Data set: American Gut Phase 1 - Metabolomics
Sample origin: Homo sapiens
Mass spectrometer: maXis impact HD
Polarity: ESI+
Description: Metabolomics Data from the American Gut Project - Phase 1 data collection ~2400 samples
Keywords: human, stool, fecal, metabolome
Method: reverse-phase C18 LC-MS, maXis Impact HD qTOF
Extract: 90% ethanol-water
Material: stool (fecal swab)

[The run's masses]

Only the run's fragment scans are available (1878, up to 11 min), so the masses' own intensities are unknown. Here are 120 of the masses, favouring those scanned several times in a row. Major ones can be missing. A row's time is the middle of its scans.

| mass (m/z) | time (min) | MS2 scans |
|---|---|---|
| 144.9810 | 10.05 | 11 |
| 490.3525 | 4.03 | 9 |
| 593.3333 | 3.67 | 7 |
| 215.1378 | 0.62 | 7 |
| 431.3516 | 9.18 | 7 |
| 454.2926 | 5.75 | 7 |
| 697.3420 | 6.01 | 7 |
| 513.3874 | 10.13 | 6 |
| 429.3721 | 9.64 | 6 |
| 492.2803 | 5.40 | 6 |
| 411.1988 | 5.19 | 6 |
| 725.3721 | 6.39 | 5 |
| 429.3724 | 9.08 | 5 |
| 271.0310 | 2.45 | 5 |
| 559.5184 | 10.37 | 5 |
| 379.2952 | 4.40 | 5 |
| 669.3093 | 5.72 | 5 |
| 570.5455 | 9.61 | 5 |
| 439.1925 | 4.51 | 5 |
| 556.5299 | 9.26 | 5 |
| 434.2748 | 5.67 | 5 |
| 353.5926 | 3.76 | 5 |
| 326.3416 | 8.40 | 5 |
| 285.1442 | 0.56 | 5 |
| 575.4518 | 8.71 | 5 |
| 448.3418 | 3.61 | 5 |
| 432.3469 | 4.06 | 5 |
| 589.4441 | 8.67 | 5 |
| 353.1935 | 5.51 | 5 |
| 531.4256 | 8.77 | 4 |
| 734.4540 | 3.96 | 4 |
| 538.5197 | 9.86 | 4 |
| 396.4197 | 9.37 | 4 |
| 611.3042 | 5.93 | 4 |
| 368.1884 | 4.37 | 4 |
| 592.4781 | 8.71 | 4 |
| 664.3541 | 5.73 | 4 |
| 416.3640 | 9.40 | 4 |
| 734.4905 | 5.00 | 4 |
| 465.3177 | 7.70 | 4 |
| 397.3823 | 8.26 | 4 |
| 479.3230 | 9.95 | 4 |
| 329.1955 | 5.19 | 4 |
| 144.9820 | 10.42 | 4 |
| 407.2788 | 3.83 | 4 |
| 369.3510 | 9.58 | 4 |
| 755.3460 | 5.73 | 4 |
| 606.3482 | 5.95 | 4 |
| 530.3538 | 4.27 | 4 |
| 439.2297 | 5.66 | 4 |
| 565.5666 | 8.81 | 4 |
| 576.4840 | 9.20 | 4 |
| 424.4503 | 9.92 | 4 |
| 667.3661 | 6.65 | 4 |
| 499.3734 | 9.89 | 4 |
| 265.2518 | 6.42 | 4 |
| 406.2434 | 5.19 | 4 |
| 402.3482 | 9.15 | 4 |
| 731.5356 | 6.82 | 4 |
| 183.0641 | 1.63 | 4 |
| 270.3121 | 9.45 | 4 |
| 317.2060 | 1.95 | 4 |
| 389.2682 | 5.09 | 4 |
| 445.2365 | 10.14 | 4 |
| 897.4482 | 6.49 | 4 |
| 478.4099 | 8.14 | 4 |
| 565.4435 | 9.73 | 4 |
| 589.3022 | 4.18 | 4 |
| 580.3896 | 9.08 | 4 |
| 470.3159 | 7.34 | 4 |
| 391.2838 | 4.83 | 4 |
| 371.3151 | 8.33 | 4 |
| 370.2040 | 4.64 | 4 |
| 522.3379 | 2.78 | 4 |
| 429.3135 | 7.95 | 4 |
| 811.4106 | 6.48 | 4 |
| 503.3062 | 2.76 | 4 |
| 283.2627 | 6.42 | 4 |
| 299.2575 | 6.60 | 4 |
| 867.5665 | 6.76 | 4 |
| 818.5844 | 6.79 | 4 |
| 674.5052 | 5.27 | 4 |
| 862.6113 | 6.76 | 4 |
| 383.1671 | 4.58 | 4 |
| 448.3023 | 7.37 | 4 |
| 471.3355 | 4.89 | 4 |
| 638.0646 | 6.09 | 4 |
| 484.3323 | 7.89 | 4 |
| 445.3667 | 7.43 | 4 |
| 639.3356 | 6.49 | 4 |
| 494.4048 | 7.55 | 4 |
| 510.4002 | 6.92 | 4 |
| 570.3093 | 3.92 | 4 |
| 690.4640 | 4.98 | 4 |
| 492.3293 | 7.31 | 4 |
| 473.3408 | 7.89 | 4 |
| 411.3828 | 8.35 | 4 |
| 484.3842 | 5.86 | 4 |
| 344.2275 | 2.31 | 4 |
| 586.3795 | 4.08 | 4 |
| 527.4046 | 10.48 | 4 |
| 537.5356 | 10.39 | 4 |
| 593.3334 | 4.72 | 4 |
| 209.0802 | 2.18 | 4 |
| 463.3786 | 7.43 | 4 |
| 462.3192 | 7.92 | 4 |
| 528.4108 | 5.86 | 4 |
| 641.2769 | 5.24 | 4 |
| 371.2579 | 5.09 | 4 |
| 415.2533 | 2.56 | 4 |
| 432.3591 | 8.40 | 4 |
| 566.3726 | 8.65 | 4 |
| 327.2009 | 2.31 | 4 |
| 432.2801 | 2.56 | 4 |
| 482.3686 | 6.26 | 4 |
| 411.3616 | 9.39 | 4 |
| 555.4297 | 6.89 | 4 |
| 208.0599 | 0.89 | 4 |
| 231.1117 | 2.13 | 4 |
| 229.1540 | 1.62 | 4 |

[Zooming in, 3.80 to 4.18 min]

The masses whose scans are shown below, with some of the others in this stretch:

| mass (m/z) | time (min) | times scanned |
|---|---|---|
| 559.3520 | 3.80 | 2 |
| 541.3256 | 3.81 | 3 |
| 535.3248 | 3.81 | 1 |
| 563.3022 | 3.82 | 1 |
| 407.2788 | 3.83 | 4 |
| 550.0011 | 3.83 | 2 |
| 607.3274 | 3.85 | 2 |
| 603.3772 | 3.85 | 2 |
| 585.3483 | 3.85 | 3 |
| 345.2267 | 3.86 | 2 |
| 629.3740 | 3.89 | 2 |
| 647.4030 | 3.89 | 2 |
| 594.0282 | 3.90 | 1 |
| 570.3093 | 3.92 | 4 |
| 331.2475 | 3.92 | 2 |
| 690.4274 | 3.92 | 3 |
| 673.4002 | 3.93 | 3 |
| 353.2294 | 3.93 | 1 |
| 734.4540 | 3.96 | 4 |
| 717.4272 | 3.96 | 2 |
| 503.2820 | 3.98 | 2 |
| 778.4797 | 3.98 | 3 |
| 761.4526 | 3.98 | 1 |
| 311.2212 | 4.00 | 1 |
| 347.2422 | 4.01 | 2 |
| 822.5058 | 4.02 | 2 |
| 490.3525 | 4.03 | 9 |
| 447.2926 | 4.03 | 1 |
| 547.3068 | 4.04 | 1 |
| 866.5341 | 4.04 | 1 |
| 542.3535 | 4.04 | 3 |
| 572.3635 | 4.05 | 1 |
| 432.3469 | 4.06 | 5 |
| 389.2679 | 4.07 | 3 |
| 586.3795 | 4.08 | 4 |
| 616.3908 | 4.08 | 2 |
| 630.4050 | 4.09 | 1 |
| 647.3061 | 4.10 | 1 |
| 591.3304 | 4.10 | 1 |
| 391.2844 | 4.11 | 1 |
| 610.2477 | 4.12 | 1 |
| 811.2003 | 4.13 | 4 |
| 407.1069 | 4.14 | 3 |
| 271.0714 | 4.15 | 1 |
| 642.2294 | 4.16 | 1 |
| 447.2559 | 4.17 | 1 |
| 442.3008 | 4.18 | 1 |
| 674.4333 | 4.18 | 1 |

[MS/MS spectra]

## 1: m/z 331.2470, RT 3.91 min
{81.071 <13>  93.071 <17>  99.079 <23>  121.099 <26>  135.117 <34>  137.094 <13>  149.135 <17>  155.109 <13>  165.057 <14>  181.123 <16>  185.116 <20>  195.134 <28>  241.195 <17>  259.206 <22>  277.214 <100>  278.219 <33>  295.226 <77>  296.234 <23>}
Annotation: Neutral losses: 3 H2O to 277.214. Tentative composition C18H35O5+. Estimated probability 0.85.

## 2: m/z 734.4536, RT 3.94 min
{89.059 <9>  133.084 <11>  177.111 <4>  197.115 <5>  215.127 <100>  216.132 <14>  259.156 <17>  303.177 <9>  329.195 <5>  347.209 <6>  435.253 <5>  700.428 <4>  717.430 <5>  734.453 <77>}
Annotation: Ion C33H68NO16+, likely [M+NH4]+ of C33H64O16; structure open. Estimated probability 0.82.

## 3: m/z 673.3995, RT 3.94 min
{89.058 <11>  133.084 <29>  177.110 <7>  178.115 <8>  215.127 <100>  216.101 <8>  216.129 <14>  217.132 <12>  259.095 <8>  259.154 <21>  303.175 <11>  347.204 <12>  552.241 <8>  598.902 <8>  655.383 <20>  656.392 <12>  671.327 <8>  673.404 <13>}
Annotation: Tentative composition C31H61O15+. This scan alone may not settle the call. Estimated probability 0.72.

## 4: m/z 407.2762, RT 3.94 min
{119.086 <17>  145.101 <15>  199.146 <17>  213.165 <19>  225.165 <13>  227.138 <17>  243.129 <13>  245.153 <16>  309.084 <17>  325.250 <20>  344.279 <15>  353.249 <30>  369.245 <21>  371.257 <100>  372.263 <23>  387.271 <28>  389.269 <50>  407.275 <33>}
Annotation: The ion is C24H39O5+. This scan alone may not settle the call.

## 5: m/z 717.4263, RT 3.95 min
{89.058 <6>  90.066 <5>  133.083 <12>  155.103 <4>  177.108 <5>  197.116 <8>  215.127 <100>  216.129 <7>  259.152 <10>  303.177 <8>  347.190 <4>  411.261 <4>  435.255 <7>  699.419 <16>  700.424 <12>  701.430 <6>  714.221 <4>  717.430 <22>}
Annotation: Appears at about the same time as scan 2, and the two masses fit one molecule, C33H64O16, as [M+NH4]+ there and [M+H]+ here. So this ion is probably C33H65O16+.

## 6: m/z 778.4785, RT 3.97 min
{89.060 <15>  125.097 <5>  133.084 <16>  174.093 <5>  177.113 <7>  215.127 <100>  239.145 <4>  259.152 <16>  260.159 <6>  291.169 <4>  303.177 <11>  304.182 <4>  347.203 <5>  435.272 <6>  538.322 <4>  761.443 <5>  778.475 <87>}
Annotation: Ion C35H72NO17+, likely [M+NH4]+ of C35H68O17; structure open. This scan alone may not settle the call. Estimated probability 0.91.
Candidates for C35H68O17 [M+NH4]+, with the chance of each: 0.18 O=C(O)CCCCCCCC(=O)OCCOCCOCCOCCOCCOCCOCCOCCOCCOCCOCCOCCOCCO (in silico); 0.82 not listed

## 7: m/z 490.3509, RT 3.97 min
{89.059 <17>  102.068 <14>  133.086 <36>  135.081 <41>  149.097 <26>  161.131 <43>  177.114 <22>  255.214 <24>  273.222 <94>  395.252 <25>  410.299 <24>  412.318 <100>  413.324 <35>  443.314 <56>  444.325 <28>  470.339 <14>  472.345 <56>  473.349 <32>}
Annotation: Ion C29H48NO5+, likely [M+H]+ of C29H47NO5; structure open. Estimated probability 0.89. Class: Steroids and steroid derivatives.

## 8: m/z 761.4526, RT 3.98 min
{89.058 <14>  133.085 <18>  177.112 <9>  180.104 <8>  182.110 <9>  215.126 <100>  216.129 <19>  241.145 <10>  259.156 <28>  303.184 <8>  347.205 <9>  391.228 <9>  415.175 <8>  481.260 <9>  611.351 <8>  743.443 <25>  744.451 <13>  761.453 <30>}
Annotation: Appears at about the same time as scan 6, and the two masses fit one molecule, C35H68O17, as [M+NH4]+ there and [M+H]+ here. So this ion is probably C35H69O17+.
Candidates for C35H68O17 [M+H]+, with the chance of each: 0.15 O=C(O)CCCCCCCC(=O)OCCOCCOCCOCCOCCOCCOCCOCCOCCOCCOCCOCCOCCO (in silico); 0.85 not listed

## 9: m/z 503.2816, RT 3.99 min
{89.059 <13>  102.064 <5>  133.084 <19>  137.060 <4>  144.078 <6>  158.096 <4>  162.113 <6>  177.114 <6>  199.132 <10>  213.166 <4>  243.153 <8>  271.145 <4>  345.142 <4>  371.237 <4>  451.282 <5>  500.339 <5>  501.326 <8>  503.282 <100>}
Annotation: Neutral losses: C5H8O4 to 371.237. Tentative composition C23H44NaO10+. Another ion of the same compound would help confirm this.

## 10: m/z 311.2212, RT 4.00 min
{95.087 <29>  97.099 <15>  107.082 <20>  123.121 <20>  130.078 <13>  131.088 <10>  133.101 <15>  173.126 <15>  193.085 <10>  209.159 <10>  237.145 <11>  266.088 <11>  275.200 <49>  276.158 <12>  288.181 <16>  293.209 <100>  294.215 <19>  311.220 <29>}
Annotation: Neutral losses: H2O to 293.209, 2 H2O to 275.200. Ion C18H31O4+, likely [M+H]+ of C18H30O4; structure open. Estimated probability 0.80.

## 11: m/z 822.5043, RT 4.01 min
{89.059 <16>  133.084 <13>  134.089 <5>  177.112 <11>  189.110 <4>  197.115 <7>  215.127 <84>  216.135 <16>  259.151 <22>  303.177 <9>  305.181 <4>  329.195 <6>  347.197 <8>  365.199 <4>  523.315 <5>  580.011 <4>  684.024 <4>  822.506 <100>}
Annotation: Ion C37H76NO18+, likely [M+NH4]+ of C37H72O18; structure open. This scan alone may not settle the call. Estimated probability 0.84.
Candidates for C37H72O18 [M+NH4]+, with the chance of each: 0.16 O=C(O)CCCCCCCC(=O)OCCOCCOCCOCCOCCOCCOCCOCCOCCOCCOCCOCCOCCOCCO (in silico); 0.84 not listed

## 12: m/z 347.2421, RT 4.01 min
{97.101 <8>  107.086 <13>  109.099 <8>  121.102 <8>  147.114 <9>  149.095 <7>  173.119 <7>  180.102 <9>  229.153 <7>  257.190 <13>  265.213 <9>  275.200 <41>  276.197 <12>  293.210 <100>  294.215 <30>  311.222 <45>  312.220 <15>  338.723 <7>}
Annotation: Neutral losses: 3 H2O to 293.210. Ion C18H35O6+, likely [M+H]+ of C18H34O6; structure open. This scan alone may not settle the call. Estimated probability 0.75.
Candidates for C18H34O6 [M+H]+, with the chance of each: 0.28 Phloionic acid, O=C(O)CCCCCCCC(O)C(O)CCCCCCCC(=O)O; 0.06 CCCCCC(O)C(O)C1OC1C(O)CCCCCCCC(=O)O; 0.05 13-(2,3-dihydroxycyclopentyl)-6,7-dihydroxytridecanoic acid, O=C(O)CCCCC(O)C(O)CCCCCCC1CCC(O)C1O; 0.61 not listed

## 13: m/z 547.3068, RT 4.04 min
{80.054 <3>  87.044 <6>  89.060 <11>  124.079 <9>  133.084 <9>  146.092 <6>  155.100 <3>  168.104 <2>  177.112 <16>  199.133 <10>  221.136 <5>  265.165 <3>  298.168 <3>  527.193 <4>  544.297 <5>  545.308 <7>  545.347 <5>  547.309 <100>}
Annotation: By mass alone: 89.060 C4H9O2+, 87.044 C4H7O2+. Commonly read as 89.060 (polyethylene glycol unit), though other structures fit. Formula: undetermined. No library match.

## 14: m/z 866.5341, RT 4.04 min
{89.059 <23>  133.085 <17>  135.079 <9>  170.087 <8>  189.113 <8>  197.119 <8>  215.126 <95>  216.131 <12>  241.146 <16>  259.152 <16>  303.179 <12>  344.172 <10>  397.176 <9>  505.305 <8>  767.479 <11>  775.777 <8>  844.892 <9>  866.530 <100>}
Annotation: Ion C39H80NO19+, likely [M+NH4]+ of C39H76O19; structure open. This scan alone may not settle the call. Estimated probability 0.87.
Candidates for C39H76O19 [M+NH4]+, with the chance of each: 0.17 O=C(O)CCCCCCCC(=O)OCCOCCOCCOCCOCCOCCOCCOCCOCCOCCOCCOCCOCCOCCOCCO (in silico); 0.83 not listed

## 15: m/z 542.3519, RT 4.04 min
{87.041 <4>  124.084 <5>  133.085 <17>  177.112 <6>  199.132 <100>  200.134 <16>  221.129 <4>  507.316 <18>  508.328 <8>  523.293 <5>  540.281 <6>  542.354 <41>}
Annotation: Tentative composition C25H52NO11+. This scan alone may not settle the call. Estimated probability 0.79.

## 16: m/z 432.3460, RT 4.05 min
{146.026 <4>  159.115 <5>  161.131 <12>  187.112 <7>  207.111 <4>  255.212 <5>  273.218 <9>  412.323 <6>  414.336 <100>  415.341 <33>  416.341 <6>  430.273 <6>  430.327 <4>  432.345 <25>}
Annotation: The ion is C27H46NO3+. This scan alone may not settle the call. Estimated probability 0.96.

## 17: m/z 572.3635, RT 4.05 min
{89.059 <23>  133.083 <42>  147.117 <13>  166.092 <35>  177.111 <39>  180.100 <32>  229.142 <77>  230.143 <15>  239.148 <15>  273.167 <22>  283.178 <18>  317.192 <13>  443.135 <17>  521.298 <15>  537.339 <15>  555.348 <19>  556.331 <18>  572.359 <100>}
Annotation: Tentative composition C26H54NO12+. This scan alone may not settle the call.

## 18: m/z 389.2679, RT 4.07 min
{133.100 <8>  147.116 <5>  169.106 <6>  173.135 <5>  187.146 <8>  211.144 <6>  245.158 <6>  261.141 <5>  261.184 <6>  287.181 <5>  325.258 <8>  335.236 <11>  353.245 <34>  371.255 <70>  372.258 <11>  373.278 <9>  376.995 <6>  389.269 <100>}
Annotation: Neutral losses: H2O to 371.255, 2 H2O to 353.245, 3 H2O to 335.236. Ion C24H37O4+, likely [M+H]+ of C24H36O4; structure open. Estimated probability 0.81. Class: Steroids and steroid derivatives.
Candidates for C24H36O4 [M+H]+, with the chance of each: 0.25 3,12-Diketocholanic acid, CC(CCC(=O)O)C1CCC2C3CCC4CC(=O)CCC4(C)C3CC(=O)C12C; 0.04 3,7-Diketocholanic acid, CC(CCC(=O)O)C1CCC2C3C(=O)CC4CC(=O)CCC4(C)C3CCC12C; 0.04 7alpha-hydroxy-3-oxochol-4-en-24-oate, CC(CCC(=O)O)C1CCC2C3C(O)CC4=CC(=O)CCC4(C)C3CCC12C; 0.67 not listed

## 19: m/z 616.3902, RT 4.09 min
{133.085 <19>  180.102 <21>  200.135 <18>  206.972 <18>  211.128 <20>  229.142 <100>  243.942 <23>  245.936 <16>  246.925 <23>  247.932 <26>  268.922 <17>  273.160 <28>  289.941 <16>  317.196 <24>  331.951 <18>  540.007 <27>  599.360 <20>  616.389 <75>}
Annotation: Neutral losses: NH3 to 599.360. Tentative composition C28H58NO13+. This scan alone may not settle the call. Some main peaks are unassigned, so the spectrum may be mixed.

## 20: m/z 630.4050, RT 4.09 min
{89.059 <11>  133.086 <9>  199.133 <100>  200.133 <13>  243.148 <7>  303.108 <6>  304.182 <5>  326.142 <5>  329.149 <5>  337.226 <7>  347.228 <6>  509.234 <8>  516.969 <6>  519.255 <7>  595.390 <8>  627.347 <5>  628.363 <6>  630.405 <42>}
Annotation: Ion C29H60NO13+, likely [M+NH4]+ of C29H56O13; structure open. This scan alone may not settle the call. Estimated probability 0.76.

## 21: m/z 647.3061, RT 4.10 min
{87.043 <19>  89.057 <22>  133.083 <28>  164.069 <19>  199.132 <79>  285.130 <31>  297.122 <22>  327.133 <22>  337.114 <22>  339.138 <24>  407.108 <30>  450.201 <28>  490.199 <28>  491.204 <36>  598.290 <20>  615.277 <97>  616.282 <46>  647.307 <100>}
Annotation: Neutral losses: CH4O to 615.277. By mass alone: 87.043 C4H7O2+. Formula: undetermined. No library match.

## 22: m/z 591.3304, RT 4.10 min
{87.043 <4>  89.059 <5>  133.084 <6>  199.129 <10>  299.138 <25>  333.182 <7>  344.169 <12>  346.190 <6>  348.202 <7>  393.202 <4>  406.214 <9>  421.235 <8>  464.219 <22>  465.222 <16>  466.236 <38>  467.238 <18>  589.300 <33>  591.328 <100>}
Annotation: By mass alone: 89.059 C4H9O2+, 87.043 C4H7O2+. Formula: undetermined. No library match.

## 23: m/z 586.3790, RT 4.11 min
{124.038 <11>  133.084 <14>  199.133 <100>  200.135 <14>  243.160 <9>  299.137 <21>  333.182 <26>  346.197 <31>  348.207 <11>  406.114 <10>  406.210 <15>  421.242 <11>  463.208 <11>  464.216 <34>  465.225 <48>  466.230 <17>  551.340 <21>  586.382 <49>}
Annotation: Neutral losses: H2O + NH3 to 551.340. Tentative composition C27H56NO12+.

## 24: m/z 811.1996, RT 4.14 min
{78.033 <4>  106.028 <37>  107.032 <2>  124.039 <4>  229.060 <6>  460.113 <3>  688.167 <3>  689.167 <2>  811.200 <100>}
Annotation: [M+H]+ of C42H30N6O12, probably inositol hexanicotinate, O=C(OC1C(OC(=O)c2cccnc2)C(OC(=O)c2cccnc2)C(OC(=O)c2cccnc2)C(OC(=O)c2cccnc2)C1OC(=O)c1cccnc1)c1cccnc1. Estimated probability 0.81. Class: Carboxylic acids and derivatives.
Candidates for C42H30N6O12 [M+H]+, with the chance of each: 0.81 inositol hexanicotinate, O=C(OC1C(OC(=O)c2cccnc2)C(OC(=O)c2cccnc2)C(OC(=O)c2cccnc2)C(OC(=O)c2cccnc2)C1OC(=O)c1cccnc1)c1cccnc1; 0.19 not listed

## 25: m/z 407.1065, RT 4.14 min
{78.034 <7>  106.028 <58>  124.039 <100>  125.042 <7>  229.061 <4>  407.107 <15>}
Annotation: By mass alone: 78.034 C5H4N+. Tentative formulas, best first: C22H19N2O4S+, score 0.46. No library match.

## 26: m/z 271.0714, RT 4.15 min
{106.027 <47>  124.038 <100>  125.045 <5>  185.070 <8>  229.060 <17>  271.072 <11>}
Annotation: Neutral losses: C2H2O to 229.060. Tentative formulas, best first: C14H11N2O4+, score 0.71. The first would be C14H10N2O4 as [M+H]+. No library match.

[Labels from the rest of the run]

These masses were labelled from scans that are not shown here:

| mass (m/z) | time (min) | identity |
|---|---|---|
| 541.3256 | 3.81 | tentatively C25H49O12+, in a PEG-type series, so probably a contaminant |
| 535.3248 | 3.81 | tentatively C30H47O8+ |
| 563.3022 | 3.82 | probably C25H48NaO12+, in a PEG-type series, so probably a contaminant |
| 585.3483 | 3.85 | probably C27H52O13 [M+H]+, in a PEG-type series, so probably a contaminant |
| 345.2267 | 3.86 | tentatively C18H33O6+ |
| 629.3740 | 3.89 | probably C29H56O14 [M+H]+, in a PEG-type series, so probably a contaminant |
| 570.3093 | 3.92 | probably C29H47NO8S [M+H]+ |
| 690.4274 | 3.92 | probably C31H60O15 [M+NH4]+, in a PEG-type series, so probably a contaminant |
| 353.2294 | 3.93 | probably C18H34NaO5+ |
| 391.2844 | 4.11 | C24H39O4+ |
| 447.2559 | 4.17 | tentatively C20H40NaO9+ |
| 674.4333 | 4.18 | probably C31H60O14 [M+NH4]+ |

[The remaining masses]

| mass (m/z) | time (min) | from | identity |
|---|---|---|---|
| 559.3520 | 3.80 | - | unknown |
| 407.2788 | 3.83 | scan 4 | probably C24H39O5+ |
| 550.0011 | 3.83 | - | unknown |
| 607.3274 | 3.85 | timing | probably [M+Na]+ of the molecule that gives 585.3483 (C27H52O13), in a PEG-type series, so probably a contaminant |
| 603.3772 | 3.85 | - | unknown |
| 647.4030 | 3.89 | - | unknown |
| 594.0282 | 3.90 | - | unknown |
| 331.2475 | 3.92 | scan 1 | tentatively C18H35O5+ |
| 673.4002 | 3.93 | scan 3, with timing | probably [M+H]+ of the molecule that gives 690.4274 (C31H60O15), in a PEG-type series, so probably a contaminant |
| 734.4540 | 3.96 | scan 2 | probably C33H64O16 [M+NH4]+, in a PEG-type series, so probably a contaminant |
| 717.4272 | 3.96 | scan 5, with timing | probably [M+H]+ of the molecule that gives 734.4540 (C33H64O16), in a PEG-type series, so probably a contaminant |
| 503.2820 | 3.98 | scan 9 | tentatively C23H44NaO10+ |
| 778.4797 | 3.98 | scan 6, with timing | probably [M+NH4]+ of the molecule that gives 761.4526 (C35H68O17), in a PEG-type series, so probably a contaminant |
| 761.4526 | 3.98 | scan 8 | probably C35H68O17 [M+H]+, in a PEG-type series, so probably a contaminant |
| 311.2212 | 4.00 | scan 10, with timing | probably [M+H-2H2O]+ of the molecule that gives 347.2422 (C18H34O6) |
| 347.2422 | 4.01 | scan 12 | probably C18H34O6 [M+H]+ |
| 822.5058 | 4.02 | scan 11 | probably C37H72O18 [M+NH4]+, in a PEG-type series, so probably a contaminant |
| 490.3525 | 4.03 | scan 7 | probably C29H47NO5 [M+H]+ |
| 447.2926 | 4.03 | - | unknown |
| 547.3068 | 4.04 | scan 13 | unknown |
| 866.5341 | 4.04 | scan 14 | probably C39H76O19 [M+NH4]+, in a PEG-type series, so probably a contaminant |
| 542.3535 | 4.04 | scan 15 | tentatively C25H52NO11+ |
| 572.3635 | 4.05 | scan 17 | tentatively C26H54NO12+ |
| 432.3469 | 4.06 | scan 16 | probably C27H46NO3+ |
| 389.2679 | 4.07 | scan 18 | probably C24H36O4 [M+H]+ |
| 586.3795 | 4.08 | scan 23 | tentatively C27H56NO12+ |
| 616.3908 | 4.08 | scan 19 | tentatively C28H58NO13+ (the spectrum may be mixed) |
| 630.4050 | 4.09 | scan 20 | probably C29H56O13 [M+NH4]+ |
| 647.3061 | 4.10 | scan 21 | unknown |
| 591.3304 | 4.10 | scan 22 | unknown |
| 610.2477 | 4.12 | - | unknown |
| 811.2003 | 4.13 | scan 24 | likely inositol hexanicotinate, C42H30N6O12 [M+H]+ |
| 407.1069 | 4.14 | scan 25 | unknown |
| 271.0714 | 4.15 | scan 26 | unknown |
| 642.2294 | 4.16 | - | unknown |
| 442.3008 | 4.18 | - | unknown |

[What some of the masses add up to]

- At 3.85 min, 2 masses probably come from one molecule, C27H52O13, in a PEG-type series, so probably a contaminant: 585.3483 [M+H]+ and 607.3274 [M+Na]+.
- At 3.92 min, 2 masses probably come from one molecule, C31H60O15, in a PEG-type series, so probably a contaminant: 690.4274 [M+NH4]+ and 673.4002 [M+H]+.
- At 3.96 min, 2 masses probably come from one molecule, C33H64O16, in a PEG-type series, so probably a contaminant: 734.4540 [M+NH4]+ and 717.4272 [M+H]+.
- At 3.98 min, 2 masses probably come from one molecule, C35H68O17, in a PEG-type series, so probably a contaminant: 761.4526 [M+H]+ and 778.4797 [M+NH4]+.
- At 4.01 min, 2 masses probably come from one molecule, C18H34O6: 347.2422 [M+H]+ and 311.2212 [M+H-2H2O]+.